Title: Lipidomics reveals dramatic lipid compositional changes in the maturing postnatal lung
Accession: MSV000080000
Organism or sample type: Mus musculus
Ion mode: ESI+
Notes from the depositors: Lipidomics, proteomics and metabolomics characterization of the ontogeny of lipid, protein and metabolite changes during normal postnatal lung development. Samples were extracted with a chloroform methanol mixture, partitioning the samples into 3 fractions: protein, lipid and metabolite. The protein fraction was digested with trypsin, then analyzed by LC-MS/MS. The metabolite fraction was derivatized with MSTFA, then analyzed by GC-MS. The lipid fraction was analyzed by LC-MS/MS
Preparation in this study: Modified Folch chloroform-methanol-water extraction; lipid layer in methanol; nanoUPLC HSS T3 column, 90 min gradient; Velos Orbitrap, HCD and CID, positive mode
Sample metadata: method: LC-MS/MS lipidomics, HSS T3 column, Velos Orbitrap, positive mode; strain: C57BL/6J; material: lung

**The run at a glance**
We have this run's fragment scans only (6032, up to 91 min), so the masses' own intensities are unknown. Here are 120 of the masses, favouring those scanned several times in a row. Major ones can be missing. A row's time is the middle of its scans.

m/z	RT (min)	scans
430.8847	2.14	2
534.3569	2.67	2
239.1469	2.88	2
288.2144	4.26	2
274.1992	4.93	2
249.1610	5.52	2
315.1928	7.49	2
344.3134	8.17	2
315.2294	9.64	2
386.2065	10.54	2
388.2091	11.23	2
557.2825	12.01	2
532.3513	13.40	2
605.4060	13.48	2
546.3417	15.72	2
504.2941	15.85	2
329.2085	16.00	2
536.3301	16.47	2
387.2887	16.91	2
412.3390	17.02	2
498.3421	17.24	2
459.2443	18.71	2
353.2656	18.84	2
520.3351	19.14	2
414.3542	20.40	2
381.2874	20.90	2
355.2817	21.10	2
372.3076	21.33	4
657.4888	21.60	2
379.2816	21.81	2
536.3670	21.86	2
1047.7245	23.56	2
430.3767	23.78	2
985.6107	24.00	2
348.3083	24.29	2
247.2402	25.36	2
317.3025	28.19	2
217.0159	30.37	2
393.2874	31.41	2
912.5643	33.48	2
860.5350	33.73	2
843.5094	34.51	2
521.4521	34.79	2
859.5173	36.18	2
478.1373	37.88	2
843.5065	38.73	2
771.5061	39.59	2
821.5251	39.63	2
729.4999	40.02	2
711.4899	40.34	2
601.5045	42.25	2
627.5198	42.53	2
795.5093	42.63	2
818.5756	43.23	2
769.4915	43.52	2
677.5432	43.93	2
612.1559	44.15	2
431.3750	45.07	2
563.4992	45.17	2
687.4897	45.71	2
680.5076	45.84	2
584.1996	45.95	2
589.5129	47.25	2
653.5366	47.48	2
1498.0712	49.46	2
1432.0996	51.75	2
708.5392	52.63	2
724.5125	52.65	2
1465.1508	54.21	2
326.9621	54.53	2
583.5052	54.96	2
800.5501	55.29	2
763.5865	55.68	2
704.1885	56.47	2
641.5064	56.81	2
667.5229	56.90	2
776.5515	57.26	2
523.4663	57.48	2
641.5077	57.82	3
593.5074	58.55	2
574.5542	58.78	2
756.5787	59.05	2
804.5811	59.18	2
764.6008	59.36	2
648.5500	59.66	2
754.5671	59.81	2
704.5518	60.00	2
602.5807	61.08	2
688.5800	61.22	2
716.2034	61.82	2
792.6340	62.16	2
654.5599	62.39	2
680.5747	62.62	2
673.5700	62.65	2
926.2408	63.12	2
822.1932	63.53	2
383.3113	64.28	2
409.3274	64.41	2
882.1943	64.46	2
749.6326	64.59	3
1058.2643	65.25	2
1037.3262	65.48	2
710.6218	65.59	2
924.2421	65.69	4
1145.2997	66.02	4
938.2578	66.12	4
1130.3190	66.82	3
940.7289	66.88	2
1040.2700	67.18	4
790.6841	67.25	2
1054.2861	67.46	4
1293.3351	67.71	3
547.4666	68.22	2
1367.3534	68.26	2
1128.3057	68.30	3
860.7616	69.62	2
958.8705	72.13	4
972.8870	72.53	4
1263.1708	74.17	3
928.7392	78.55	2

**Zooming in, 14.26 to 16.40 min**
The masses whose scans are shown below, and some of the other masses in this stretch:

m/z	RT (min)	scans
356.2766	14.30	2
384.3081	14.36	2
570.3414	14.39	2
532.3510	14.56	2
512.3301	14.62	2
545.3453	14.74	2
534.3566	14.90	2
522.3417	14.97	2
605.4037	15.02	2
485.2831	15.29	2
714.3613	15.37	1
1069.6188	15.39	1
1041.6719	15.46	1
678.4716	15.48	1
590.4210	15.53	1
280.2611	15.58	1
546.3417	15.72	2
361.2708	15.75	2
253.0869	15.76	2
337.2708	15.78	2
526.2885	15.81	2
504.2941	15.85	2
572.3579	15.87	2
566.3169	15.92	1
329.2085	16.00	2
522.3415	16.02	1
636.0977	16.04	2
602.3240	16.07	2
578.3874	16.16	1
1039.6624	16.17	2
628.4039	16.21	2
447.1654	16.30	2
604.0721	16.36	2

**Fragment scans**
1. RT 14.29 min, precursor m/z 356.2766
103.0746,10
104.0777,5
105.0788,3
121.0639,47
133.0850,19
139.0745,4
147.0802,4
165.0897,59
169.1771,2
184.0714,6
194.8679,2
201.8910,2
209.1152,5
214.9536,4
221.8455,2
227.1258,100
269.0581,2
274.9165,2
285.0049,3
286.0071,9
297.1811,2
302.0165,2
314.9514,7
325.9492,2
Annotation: [M+NH4]+ of C20H34O4; best candidate, uncertain: CC(C)(C)CC(C)(C)c1ccc(OCCOCCOCCO)cc1. Confidence 0.63.
Peaks: 227.1258 = C12H19O4+ | 165.0897 = C10H13O2+ | 147.0802 = C10H11O+ | 139.0745 = C8H11O2+ | 121.0639 = C8H9O+ | 103.0746 = C5H11O2+
Chance of each structure for C20H34O4 [M+NH4]+: CC(C)(C)CC(C)(C)c1ccc(OCCOCCOCCO)cc1 0.63 | CCCCCC(C)(C)c1ccc(OCCOCCOCCO)cc1 0.06 | other 0.31

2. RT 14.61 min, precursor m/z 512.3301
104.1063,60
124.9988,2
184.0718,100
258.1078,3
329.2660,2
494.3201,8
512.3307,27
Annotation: Tentatively the lipid LPC 16:0;O (C24H50NO8P, [M+H]+). Confidence 0.97.
Peaks: 512.3307 = C24H51NO8P+ (precursor) | 494.3201 = C24H49NO7P+ loss of H2O | 184.0718 = C5H15NO4P+ | 104.1063 = C5H14NO+

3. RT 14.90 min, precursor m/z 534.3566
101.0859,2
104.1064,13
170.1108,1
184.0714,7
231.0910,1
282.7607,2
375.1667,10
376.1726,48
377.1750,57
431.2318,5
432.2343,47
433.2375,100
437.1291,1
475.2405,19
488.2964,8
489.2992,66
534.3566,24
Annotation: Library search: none. Candidate ion formulas, none certain: C31H52NO4S+, score 0.10. Losses from the precursor: C2H7N to 489.2992. By mass alone: 104.1064 C5H14NO+.

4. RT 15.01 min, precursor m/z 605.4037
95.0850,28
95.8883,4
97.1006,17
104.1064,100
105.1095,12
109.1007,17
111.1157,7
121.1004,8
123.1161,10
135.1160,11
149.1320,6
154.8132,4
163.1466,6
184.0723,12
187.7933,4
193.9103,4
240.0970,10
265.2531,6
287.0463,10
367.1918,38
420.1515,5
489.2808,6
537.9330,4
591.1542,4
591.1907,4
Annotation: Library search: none. Formula: undetermined. By mass alone: 163.1466 C12H19+, 149.1320 C11H17+, 135.1160 C10H15+, 123.1161 C9H15+, 121.1004 C9H13+, 111.1157 C8H15+, 109.1007 C8H13+, 104.1064 C5H14NO+, 97.1006 C7H13+, 95.0850 C7H11+.

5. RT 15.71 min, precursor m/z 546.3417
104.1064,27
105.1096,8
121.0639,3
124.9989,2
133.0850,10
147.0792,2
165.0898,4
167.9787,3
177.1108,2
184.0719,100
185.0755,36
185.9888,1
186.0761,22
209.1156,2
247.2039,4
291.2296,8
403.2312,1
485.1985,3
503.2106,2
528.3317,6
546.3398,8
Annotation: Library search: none. Formula: undetermined. By mass alone: 133.0850 C6H13O3+, 104.1064 C5H14NO+.

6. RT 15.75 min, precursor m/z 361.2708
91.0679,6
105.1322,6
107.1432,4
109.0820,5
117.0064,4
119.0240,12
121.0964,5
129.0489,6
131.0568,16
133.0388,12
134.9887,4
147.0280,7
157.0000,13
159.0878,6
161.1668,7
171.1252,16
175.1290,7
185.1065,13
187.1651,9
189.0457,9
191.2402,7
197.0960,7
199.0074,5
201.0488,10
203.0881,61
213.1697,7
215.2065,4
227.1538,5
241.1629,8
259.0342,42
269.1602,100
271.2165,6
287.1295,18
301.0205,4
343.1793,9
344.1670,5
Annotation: The ion is C23H37O3+. This scan alone may not settle the call. Some main peaks are unassigned, so the spectrum may be mixed.

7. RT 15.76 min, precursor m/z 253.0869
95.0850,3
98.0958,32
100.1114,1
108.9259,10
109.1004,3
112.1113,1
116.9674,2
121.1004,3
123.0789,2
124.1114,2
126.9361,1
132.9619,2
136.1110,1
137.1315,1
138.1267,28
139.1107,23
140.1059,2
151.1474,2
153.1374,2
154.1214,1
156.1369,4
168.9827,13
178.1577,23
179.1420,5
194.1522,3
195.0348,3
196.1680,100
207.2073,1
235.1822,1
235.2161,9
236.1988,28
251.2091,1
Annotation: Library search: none. Formula: undetermined. By mass alone: 139.1107 C9H15O+.

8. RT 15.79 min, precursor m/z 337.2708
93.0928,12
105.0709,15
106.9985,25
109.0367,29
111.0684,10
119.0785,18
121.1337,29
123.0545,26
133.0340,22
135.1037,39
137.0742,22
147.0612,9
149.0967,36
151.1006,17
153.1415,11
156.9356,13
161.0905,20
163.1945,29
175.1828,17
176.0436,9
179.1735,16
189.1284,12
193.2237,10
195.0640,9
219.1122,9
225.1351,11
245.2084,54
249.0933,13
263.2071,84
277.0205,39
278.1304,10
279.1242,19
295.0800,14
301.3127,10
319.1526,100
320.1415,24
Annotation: Tentative composition C21H37O3+. Some main peaks are unassigned, so the spectrum may be mixed.

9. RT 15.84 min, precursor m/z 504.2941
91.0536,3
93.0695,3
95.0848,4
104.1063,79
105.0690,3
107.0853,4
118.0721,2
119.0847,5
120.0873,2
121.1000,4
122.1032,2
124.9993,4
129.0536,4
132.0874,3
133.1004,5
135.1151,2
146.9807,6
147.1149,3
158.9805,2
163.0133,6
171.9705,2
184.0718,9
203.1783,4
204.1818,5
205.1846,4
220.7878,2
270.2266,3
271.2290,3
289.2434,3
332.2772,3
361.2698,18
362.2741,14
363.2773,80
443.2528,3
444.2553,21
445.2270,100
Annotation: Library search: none. Formula: undetermined. Losses from the precursor: C2H8NO4P to 363.2773. By mass alone: 133.1004 C10H13+, 104.1063 C5H14NO+.

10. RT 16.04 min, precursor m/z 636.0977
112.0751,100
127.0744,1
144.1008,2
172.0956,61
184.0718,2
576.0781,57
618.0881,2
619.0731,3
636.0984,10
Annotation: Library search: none. Candidate ion formulas, none certain: C23H26NO20+, score 0.68. Under C23H26NO20+: fragment formulas: 576.0781 C21H22NO18+, 172.0956 C8H14NO3+, 112.0751 C6H10NO+. Losses from the precursor: C2H4O2 to 576.0781.

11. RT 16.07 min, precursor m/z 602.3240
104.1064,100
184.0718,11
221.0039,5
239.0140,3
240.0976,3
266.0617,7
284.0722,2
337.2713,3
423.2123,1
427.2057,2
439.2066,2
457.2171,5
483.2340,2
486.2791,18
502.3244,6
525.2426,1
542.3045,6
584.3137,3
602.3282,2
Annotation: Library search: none. Candidate ion formulas, none certain: C31H49NNaO9+, score 0.74. If right, neutral C31H49NO9, [M+Na]+. Under C31H49NNaO9+: assigned ions: 542.3045 C29H45NNaO7+, 486.2791 C26H41NNaO6+, 457.2171 C24H34NaO7+, 266.0617 C10H13NNaO6+, 221.0039 C8H6NaO6+, 184.0718 C10H11NNaO+, 104.1064 C5H14NO+.

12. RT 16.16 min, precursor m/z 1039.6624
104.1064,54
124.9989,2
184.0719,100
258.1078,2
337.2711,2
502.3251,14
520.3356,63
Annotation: Tentative composition C52H101N2O14P2+. Confidence 0.84.
Peaks: 502.3251 = C26H49NO6P+ | 184.0719 = C5H15NO4P+ | 104.1064 = C5H14NO+

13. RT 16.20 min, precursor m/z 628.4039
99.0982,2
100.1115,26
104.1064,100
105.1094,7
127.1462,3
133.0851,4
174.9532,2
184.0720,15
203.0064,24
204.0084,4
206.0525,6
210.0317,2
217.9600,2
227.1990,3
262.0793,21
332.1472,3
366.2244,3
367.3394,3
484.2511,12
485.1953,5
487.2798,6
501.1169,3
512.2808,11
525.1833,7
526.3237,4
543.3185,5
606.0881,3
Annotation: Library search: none. Formula: undetermined. By mass alone: 104.1064 C5H14NO+, 100.1115 C6H14N+.

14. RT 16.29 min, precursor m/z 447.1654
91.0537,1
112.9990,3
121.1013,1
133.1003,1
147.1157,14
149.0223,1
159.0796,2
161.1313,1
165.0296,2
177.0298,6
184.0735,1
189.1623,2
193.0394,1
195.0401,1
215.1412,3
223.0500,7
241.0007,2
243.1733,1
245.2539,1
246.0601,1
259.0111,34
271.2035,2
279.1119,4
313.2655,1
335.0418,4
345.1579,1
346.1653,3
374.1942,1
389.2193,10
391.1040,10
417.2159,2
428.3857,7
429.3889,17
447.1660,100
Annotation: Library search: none. Formula: undetermined. Losses from the precursor: C4H8 to 391.1040. By mass alone: 147.1157 C11H15+.

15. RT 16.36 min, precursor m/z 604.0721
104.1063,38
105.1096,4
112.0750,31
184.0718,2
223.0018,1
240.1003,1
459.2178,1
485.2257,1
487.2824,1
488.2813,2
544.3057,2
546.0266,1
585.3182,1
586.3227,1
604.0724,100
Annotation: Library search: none. Candidate ion formulas, none certain: C22H22NO19+, score 0.58. By mass alone: 112.0750 C6H10NO+, 104.1063 C5H14NO+.

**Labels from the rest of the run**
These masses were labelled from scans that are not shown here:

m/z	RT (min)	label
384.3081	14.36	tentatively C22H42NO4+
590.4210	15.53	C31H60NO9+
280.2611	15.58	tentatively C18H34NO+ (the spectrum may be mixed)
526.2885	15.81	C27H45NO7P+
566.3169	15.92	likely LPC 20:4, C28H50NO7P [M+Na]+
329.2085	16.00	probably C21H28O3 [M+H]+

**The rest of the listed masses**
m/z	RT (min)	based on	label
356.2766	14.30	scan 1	tentatively CC(C)(C)CC(C)(C)c1ccc(OCCOCCOCCO)cc1, C20H34O4 [M+NH4]+, usually a lab contaminant
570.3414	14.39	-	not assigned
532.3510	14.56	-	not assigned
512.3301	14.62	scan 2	tentatively LPC 16:0;O, C24H50NO8P [M+H]+
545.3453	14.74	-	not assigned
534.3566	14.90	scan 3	not assigned
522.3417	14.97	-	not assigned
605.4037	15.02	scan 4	not assigned
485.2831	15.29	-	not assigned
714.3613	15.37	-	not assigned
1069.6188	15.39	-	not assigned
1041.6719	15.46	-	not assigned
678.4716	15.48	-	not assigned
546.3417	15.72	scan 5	not assigned
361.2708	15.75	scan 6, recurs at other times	probably C23H37O3+ (the spectrum may be mixed) (perhaps background, or a peak's tail)
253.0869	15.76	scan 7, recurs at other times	not assigned (perhaps background, or a peak's tail)
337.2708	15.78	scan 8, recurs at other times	tentatively C21H37O3+ (the spectrum may be mixed) (perhaps background, or a peak's tail)
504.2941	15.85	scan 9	not assigned
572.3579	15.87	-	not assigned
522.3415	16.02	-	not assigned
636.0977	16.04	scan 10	not assigned
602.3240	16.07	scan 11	not assigned
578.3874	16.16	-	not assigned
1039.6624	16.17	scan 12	tentatively C52H101N2O14P2+
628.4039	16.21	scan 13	not assigned
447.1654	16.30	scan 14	not assigned
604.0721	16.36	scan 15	not assigned